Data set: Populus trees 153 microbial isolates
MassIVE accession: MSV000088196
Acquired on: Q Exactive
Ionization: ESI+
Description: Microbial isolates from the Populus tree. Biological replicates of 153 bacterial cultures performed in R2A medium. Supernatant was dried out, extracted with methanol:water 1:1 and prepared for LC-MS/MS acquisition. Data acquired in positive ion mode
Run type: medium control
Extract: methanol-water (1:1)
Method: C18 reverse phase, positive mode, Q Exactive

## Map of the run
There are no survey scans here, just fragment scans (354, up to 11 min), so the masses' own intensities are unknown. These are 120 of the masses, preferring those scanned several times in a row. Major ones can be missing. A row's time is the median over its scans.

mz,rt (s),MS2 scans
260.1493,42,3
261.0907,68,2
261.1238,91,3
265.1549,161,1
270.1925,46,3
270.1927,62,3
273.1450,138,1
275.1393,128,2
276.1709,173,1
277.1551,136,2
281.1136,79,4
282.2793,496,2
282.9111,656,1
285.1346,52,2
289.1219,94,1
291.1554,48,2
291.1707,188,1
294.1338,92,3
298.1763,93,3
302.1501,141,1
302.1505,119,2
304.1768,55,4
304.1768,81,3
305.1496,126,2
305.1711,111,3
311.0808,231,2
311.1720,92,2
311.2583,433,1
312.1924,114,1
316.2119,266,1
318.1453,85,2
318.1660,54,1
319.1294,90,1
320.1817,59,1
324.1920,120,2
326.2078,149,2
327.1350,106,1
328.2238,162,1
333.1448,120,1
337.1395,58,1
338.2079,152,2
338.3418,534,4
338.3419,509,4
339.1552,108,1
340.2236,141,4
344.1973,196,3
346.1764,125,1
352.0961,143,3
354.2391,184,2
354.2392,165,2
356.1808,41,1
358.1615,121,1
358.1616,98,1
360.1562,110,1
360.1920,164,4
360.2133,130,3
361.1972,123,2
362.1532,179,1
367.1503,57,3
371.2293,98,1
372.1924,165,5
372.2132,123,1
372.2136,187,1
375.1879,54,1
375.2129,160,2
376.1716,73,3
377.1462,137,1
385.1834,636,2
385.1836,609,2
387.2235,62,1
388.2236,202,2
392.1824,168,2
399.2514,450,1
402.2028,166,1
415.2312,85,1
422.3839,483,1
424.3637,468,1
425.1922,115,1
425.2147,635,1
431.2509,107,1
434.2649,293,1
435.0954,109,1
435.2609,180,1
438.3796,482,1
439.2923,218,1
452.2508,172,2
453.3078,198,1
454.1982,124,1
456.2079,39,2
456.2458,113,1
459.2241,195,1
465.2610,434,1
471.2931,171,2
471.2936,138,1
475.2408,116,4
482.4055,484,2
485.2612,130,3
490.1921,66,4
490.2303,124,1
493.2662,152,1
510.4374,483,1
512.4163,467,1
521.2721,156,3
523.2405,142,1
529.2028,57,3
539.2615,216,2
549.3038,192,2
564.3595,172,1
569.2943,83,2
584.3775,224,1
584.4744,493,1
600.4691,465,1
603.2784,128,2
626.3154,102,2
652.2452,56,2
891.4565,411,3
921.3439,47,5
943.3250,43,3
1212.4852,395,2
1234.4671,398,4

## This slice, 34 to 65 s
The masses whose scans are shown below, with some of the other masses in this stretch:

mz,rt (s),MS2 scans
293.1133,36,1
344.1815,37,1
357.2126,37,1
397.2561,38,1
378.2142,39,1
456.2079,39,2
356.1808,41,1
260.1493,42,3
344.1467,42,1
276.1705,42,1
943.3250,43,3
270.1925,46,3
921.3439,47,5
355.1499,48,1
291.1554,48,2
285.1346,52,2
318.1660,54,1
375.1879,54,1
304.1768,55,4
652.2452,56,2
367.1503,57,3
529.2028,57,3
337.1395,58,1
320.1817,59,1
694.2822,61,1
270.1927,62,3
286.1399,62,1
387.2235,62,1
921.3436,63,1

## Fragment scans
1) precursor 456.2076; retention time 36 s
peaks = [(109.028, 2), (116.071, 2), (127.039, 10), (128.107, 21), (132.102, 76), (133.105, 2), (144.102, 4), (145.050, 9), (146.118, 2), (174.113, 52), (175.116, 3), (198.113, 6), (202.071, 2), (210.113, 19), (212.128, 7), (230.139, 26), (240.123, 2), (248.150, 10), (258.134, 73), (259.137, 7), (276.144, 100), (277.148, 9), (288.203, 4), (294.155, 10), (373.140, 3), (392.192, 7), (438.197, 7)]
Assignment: Ion C18H34NO12+, likely [M+H]+ of C18H33NO12; structure open.
Peak formulas, by exact mass:
  127.039 C6H7O3+
  128.107 C7H14NO+
  132.102 C6H14NO2+
  144.102 C7H14NO2+
  145.050 C6H9O4+
  174.113 C8H16NO3+
  198.113 C10H16NO3+
  210.113 C11H16NO3+
  212.128 C11H18NO3+
  230.139 C11H20NO4+
  248.150 C11H22NO5+
  258.134 C12H20NO5+
  276.144 C12H22NO6+
  294.155 C12H24NO7+
  392.192 C17H30NO9+ (CH2O2 + H2O lost)
  438.197 C18H32NO11+ (H2O lost)

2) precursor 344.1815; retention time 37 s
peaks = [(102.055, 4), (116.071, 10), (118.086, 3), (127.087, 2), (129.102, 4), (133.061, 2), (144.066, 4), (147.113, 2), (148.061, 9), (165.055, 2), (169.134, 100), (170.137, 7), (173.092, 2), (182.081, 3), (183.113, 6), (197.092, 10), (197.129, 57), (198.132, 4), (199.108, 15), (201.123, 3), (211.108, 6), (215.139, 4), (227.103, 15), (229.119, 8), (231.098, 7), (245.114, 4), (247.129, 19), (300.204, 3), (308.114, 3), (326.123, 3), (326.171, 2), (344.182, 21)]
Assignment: Tentatively Pro-Val-Glu, CC(C)C(NC(=O)C1CCCN1)C(=O)NC(CCC(=O)O)C(=O)O or a related isomer (C15H25N3O6, [M+H]+).
Peak formulas, by exact mass:
  102.055 C4H8NO2+
  116.071 C5H10NO2+
  129.102 C6H13N2O+
  148.061 C5H10NO4+
  169.134 C9H17N2O+
  183.113 C9H15N2O2+
  197.092 C9H13N2O3+
  197.129 C10H17N2O2+
  199.108 C9H15N2O3+
  211.108 C10H15N2O3+
  215.139 C10H19N2O3+
  227.103 C10H15N2O4+
  229.119 C10H17N2O4+
  231.098 C9H15N2O5+
  245.114 C10H17N2O5+ (C5H9NO lost)
  247.129 C10H19N2O5+ (C5H7NO lost)
  344.182 precursor

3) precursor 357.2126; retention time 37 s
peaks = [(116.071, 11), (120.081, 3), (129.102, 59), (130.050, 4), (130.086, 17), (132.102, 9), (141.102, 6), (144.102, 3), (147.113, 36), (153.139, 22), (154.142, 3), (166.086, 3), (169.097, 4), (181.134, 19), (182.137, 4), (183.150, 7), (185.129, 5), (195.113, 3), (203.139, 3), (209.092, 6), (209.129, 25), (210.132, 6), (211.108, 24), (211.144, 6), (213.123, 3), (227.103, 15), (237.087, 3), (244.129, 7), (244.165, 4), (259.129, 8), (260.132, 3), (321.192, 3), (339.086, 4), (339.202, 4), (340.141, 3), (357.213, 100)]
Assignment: Ion C16H29N4O5+, likely [M+H]+ of C16H28N4O5; structure open. A better scan would help confirm this.
Peak formulas, by exact mass:
  116.071 C5H10NO2+
  120.081 C8H10N+
  129.102 C6H13N2O+
  130.050 C5H8NO3+
  130.086 C6H12NO2+
  132.102 C6H14NO2+
  141.102 C7H13N2O+
  144.102 C7H14NO2+
  147.113 C6H15N2O2+
  153.139 C9H17N2+
  166.086 C9H12NO2+
  169.097 C8H13N2O2+
  181.134 C10H17N2O+
  183.150 C10H19N2O+
  185.129 C9H17N2O2+
  195.113 C10H15N2O2+
  203.139 C9H19N2O3+
  209.092 C10H13N2O3+
  209.129 C11H17N2O2+
  211.108 C10H15N2O3+
  211.144 C11H19N2O2+
  213.123 C10H17N2O3+
  227.103 C10H15N2O4+
  244.129 C10H18N3O4+
  244.165 C11H22N3O3+
  259.129 C11H19N2O5+ (C5H10N2 lost)
  321.192 C16H25N4O3+ (2 H2O lost)
  339.202 C16H27N4O4+ (H2O lost)
  357.213 precursor

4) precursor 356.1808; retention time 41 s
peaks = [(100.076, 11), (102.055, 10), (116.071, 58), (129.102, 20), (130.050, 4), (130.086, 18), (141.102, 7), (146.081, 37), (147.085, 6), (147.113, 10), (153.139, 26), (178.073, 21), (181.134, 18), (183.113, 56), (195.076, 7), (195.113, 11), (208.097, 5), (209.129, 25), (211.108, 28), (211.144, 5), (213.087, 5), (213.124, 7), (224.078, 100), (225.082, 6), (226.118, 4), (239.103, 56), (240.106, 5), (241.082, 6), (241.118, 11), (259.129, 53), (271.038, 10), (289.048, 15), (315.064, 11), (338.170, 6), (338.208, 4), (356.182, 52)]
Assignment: Ion C16H26N3O6+, likely [M+H]+ of C16H25N3O6; structure open.
Peak formulas, by exact mass:
  100.076 C5H10NO+
  102.055 C4H8NO2+
  116.071 C5H10NO2+
  129.102 C6H13N2O+
  130.050 C5H8NO3+
  130.086 C6H12NO2+
  141.102 C7H13N2O+
  146.081 C6H12NO3+
  147.113 C6H15N2O2+
  153.139 C9H17N2+
  181.134 C10H17N2O+
  183.113 C9H15N2O2+
  195.076 C9H11N2O3+
  195.113 C10H15N2O2+
  208.097 C11H14NO3+
  209.129 C11H17N2O2+
  211.108 C10H15N2O3+
  211.144 C11H19N2O2+
  213.087 C9H13N2O4+
  213.124 C10H17N2O3+
  226.118 C10H16N3O3+
  239.103 C11H15N2O4+
  241.082 C10H13N2O5+
  241.118 C11H17N2O4+
  259.129 C11H19N2O5+ (C5H7NO lost)
  338.170 C16H24N3O5+ (H2O lost)
  356.182 precursor

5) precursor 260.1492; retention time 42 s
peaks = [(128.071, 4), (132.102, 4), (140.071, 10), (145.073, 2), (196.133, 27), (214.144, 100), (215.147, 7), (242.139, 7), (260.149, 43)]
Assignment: Ion C12H22NO5+, likely [M+H]+ of C12H21NO5; structure open. Class: Carboxylic acids and derivatives.
Peak formulas, by exact mass:
  128.071 C6H10NO2+
  132.102 C6H14NO2+
  140.071 C7H10NO2+
  196.133 C11H18NO2+ (CH2O2 + H2O lost)
  214.144 C11H20NO3+ (CH2O2 lost)
  242.139 C12H20NO4+ (H2O lost)
  260.149 precursor

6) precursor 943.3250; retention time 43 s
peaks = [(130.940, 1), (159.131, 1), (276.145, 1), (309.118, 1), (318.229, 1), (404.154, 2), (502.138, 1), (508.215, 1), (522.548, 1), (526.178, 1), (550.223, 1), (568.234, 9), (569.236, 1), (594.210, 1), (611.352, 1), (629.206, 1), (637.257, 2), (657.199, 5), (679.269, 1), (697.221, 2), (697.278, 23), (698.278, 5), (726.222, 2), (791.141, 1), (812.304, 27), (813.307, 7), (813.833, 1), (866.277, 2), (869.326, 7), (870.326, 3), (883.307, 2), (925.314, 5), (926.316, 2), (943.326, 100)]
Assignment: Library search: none. No formula scored well. Losses from the precursor: H2O to 925.314, C2H2O3 to 869.326.

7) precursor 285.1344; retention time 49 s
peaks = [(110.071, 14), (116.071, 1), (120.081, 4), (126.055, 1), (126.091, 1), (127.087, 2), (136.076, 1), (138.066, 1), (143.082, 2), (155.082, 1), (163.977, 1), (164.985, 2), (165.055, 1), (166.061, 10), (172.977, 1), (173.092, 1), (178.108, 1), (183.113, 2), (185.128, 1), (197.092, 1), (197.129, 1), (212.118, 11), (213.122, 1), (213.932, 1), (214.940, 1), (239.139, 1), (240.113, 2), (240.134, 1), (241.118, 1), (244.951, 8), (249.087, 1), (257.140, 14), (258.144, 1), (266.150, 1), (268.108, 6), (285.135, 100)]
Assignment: Tentatively CYCLO(-HIS-PHE), O=C1NC(Cc2cnc[nH]2)C(=O)NC1Cc1ccccc1 or a related isomer (C15H16N4O2, [M+H]+). Class: Carboxylic acids and derivatives.
Peak formulas, by exact mass:
  110.071 C5H8N3+
  116.071 C5H10NO2+
  120.081 C8H10N+
  126.055 C6H8NO2+
  126.091 C7H12NO+
  127.087 C6H11N2O+
  136.076 C8H10NO+
  138.066 C6H8N3O+
  143.082 C6H11N2O2+
  155.082 C7H11N2O2+
  166.061 C7H8N3O2+
  212.118 C13H14N3+ (C2H3NO2 lost)
  240.113 C14H14N3O+ (CH3NO lost)
  257.140 C14H17N4O+ (CO lost)
  268.108 C15H14N3O2+ (NH3 lost)
  285.135 precursor

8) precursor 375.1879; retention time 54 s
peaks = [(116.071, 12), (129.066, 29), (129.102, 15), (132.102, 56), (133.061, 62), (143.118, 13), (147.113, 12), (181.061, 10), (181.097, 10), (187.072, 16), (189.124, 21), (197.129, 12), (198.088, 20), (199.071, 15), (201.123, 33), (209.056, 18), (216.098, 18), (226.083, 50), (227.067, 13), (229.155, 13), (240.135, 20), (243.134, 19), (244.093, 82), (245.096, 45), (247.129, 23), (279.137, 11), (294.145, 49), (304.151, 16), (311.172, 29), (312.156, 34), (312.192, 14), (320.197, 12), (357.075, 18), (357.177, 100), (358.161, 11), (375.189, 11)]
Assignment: Tentatively Gln-Asp-Ile, CCC(C)C(NC(=O)C(CC(=O)O)NC(=O)C(N)CCC(N)=O)C(=O)O or a related isomer (C15H26N4O7, [M+H]+).
Peak formulas, by exact mass:
  116.071 C5H10NO2+
  129.066 C5H9N2O2+
  129.102 C6H13N2O+
  132.102 C6H14NO2+
  133.061 C4H9N2O3+
  143.118 C7H15N2O+
  147.113 C6H15N2O2+
  181.061 C8H9N2O3+
  181.097 C9H13N2O2+
  187.072 C7H11N2O4+
  189.124 C8H17N2O3+
  197.129 C10H17N2O2+
  198.088 C8H12N3O3+
  199.071 C8H11N2O4+
  201.123 C9H17N2O3+
  216.098 C8H14N3O4+
  226.083 C9H12N3O4+
  227.067 C9H11N2O5+
  229.155 C11H21N2O3+
  240.135 C11H18N3O3+
  243.134 C11H19N2O4+
  244.093 C9H14N3O5+
  247.129 C10H19N2O5+
  294.145 C14H20N3O4+
  304.151 C12H22N3O6+ (C3H5NO lost)
  311.172 C14H23N4O4+ (CH2O2 + H2O lost)
  312.156 C14H22N3O5+ (CH5NO2 lost)
  357.177 C15H25N4O6+ (H2O lost)
  358.161 C15H24N3O7+ (NH3 lost)
  375.189 precursor

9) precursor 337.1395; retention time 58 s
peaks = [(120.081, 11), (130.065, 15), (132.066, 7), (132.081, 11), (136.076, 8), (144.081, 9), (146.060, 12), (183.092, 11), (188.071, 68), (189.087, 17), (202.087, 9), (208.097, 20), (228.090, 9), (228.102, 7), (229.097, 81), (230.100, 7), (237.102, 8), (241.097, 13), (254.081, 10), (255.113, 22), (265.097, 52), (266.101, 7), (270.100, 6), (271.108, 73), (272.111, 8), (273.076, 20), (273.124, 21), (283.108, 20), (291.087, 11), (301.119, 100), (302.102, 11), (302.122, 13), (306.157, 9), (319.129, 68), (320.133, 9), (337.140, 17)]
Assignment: Ion C16H21N2O6+, likely [M+H]+ of C16H20N2O6; structure open.
Peak formulas, by exact mass:
  120.081 C8H10N+
  130.065 C9H8N+
  132.066 C5H10NO3+
  132.081 C9H10N+
  136.076 C8H10NO+
  144.081 C10H10N+
  146.060 C9H8NO+
  183.092 C12H11N2+
  188.071 C11H10NO2+
  189.087 C7H13N2O4+
  202.087 C12H12NO2+
  208.097 C11H14NO3+
  228.102 C14H14NO2+
  229.097 C13H13N2O2+
  237.102 C15H13N2O+
  241.097 C14H13N2O2+
  254.081 C15H12NO3+
  255.113 C15H15N2O2+
  265.097 C16H13N2O2+
  271.108 C15H15N2O3+
  273.076 C15H13O5+
  273.124 C15H17N2O3+ (CH2O2 + H2O lost)
  283.108 C16H15N2O3+ (3 H2O lost)
  291.087 C15H15O6+ (CH6N2 lost)
  301.119 C16H17N2O4+ (2 H2O lost)
  302.102 C16H16NO5+ (H2O + NH3 lost)
  319.129 C16H19N2O5+ (H2O lost)
  337.140 precursor

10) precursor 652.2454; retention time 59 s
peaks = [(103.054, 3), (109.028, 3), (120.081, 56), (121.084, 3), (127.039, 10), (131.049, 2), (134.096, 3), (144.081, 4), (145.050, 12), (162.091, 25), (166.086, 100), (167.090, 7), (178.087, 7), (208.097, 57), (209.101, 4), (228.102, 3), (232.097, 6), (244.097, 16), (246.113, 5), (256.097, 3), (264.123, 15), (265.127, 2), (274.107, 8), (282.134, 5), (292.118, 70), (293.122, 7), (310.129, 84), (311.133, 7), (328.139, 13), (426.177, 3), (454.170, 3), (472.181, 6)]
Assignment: Composition C27H42NO17+; not identified further.
Peak formulas, by exact mass:
  120.081 C8H10N+
  127.039 C6H7O3+
  145.050 C6H9O4+
  162.091 C10H12NO+
  166.086 C9H12NO2+
  178.087 C10H12NO2+
  208.097 C11H14NO3+
  232.097 C13H14NO3+
  244.097 C14H14NO3+
  246.113 C14H16NO3+
  264.123 C14H18NO4+
  274.107 C15H16NO4+
  282.134 C14H20NO5+
  292.118 C15H18NO5+
  310.129 C15H20NO6+
  328.139 C15H22NO7+
  472.181 C21H30NO11+

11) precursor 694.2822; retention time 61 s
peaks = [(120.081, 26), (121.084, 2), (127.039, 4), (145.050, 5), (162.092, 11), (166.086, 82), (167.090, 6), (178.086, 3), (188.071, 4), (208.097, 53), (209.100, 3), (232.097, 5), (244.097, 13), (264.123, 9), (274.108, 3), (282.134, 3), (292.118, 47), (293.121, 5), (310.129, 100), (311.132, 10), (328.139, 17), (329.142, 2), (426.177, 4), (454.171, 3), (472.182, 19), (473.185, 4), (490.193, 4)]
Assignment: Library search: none. Formula candidates: C32H44N3O14+ 0.23. Low-mass fragments fit 145.050 C6H9O4+, 120.081 C8H10N+. Commonly read as 120.081 (phenylalanine immonium), though other structures fit.

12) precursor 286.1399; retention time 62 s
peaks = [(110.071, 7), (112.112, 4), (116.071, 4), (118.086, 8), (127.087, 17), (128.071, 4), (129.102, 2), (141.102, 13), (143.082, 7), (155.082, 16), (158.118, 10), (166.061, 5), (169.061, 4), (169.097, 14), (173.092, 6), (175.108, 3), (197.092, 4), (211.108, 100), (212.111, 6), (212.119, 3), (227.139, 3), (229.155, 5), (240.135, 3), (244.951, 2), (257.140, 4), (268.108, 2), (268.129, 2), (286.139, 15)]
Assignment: Ion C12H20N3O5+, likely [M+H]+ of C12H19N3O5; structure open.
Peak formulas, by exact mass:
  110.071 C5H8N3+
  118.086 C5H12NO2+
  127.087 C6H11N2O+
  141.102 C7H13N2O+
  143.082 C6H11N2O2+
  155.082 C7H11N2O2+
  158.118 C8H16NO2+
  166.061 C7H8N3O2+
  169.097 C8H13N2O2+
  173.092 C7H13N2O3+
  197.092 C9H13N2O3+ (C3H7NO2 lost)
  211.108 C10H15N2O3+ (C2H5NO2 lost)
  286.139 precursor

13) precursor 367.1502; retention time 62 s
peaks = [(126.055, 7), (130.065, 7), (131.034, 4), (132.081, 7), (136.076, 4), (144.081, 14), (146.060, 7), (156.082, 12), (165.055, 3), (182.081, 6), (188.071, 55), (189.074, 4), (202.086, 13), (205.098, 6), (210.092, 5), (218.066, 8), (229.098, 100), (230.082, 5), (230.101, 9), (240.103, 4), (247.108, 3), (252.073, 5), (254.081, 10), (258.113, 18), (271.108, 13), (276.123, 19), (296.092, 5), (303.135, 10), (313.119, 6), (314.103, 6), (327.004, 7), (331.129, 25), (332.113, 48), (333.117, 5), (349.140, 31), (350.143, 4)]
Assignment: Likely 1-beta-D-Glucopyranosyl-L-tryptophan, NC(Cc1cn(C2OC(CO)C(O)C(O)C2O)c2ccccc12)C(=O)O or a close isomer (C17H22N2O7, [M+H]+).
Peak formulas, by exact mass:
  126.055 C6H8NO2+
  130.065 C9H8N+
  131.034 C5H7O4+
  132.081 C9H10N+
  144.081 C10H10N+
  146.060 C9H8NO+
  156.082 C11H10N+
  182.081 C9H12NO3+
  188.071 C11H10NO2+
  202.086 C12H12NO2+
  205.098 C11H13N2O2+
  210.092 C14H12NO+
  218.066 C8H12NO6+
  229.098 C13H13N2O2+
  230.082 C13H12NO3+
  240.103 C15H14NO2+
  254.081 C15H12NO3+
  258.113 C15H16NO3+
  271.108 C15H15N2O3+
  276.123 C15H18NO4+ (C2H5NO3 lost)
  296.092 C17H14NO4+
  303.135 C16H19N2O4+ (CH2O2 + H2O lost)
  313.119 C17H17N2O4+ (3 H2O lost)
  314.103 C17H16NO5+ (2 H2O + NH3 lost)
  331.129 C17H19N2O5+ (2 H2O lost)
  332.113 C17H18NO6+ (H2O + NH3 lost)
  349.140 C17H21N2O6+ (H2O lost)

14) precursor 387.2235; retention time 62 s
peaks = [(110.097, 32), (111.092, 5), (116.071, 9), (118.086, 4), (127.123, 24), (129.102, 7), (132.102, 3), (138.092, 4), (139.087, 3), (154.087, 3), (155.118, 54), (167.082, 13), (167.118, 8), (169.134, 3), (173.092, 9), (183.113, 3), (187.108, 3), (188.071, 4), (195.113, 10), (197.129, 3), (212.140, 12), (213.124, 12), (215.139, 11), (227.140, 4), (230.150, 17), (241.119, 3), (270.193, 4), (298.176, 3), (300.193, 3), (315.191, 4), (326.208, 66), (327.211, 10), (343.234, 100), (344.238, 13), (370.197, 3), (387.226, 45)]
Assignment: Ion C17H31N4O6+, likely [M+H]+ of C17H30N4O6; structure open. A better scan would help confirm this.
Peak formulas, by exact mass:
  110.097 C7H12N+
  111.092 C6H11N2+
  116.071 C5H10NO2+
  118.086 C5H12NO2+
  127.123 C7H15N2+
  129.102 C6H13N2O+
  138.092 C8H12NO+
  155.118 C8H15N2O+
  167.082 C8H11N2O2+
  167.118 C9H15N2O+
  173.092 C7H13N2O3+
  195.113 C10H15N2O2+
  212.140 C10H18N3O2+
  213.124 C10H17N2O3+
  215.139 C10H19N2O3+
  227.140 C11H19N2O3+
  230.150 C10H20N3O3+
  326.208 C16H28N3O4+ (CH3NO2 lost)
  343.234 C16H31N4O4+ (CO2 lost)
  387.226 precursor

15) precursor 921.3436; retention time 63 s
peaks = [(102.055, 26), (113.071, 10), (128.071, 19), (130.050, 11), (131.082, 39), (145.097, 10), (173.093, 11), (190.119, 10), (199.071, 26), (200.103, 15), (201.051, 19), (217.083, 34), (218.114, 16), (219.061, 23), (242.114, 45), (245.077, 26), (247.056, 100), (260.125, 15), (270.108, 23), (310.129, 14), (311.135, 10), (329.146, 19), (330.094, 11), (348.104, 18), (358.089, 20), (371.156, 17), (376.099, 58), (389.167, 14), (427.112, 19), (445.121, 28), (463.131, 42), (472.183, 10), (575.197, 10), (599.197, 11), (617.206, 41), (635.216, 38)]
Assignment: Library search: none. No formula scored well. Low-mass fragments fit 173.093 C7H13N2O3+, 145.097 C6H13N2O2+, 131.082 C5H11N2O2+, 130.050 C5H8NO3+, 128.071 C6H10NO2+, 113.071 C5H9N2O+, 102.055 C4H8NO2+.

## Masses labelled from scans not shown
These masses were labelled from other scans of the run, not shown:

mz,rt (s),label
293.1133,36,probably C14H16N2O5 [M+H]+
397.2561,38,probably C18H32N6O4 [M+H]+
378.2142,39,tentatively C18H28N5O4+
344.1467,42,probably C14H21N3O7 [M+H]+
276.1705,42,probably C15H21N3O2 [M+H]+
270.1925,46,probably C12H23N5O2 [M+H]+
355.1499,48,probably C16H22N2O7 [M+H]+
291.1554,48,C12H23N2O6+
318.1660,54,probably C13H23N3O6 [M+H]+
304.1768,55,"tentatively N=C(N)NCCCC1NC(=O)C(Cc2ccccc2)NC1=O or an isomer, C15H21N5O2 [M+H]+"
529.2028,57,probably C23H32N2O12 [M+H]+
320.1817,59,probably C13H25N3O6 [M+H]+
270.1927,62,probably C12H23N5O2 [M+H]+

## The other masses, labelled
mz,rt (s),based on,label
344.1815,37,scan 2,"tentatively Pro-Val-Glu or an isomer, C15H25N3O6 [M+H]+"
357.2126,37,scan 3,probably C16H28N4O5 [M+H]+
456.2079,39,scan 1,probably C18H33NO12 [M+H]+
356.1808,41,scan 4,probably C16H25N3O6 [M+H]+
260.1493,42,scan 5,probably C12H21NO5 [M+H]+
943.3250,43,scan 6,unlabelled
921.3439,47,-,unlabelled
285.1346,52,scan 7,"tentatively CYCLO(-HIS-PHE) or an isomer, C15H16N4O2 [M+H]+"
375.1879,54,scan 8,"tentatively Gln-Asp-Ile or an isomer, C15H26N4O7 [M+H]+"
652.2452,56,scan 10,C27H42NO17+
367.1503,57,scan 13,"likely 1-beta-D-Glucopyranosyl-L-tryptophan or an isomer, C17H22N2O7 [M+H]+"
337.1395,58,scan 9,probably C16H20N2O6 [M+H]+
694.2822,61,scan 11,unlabelled
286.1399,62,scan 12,probably C12H19N3O5 [M+H]+
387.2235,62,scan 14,probably C17H30N4O6 [M+H]+
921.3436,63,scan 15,unlabelled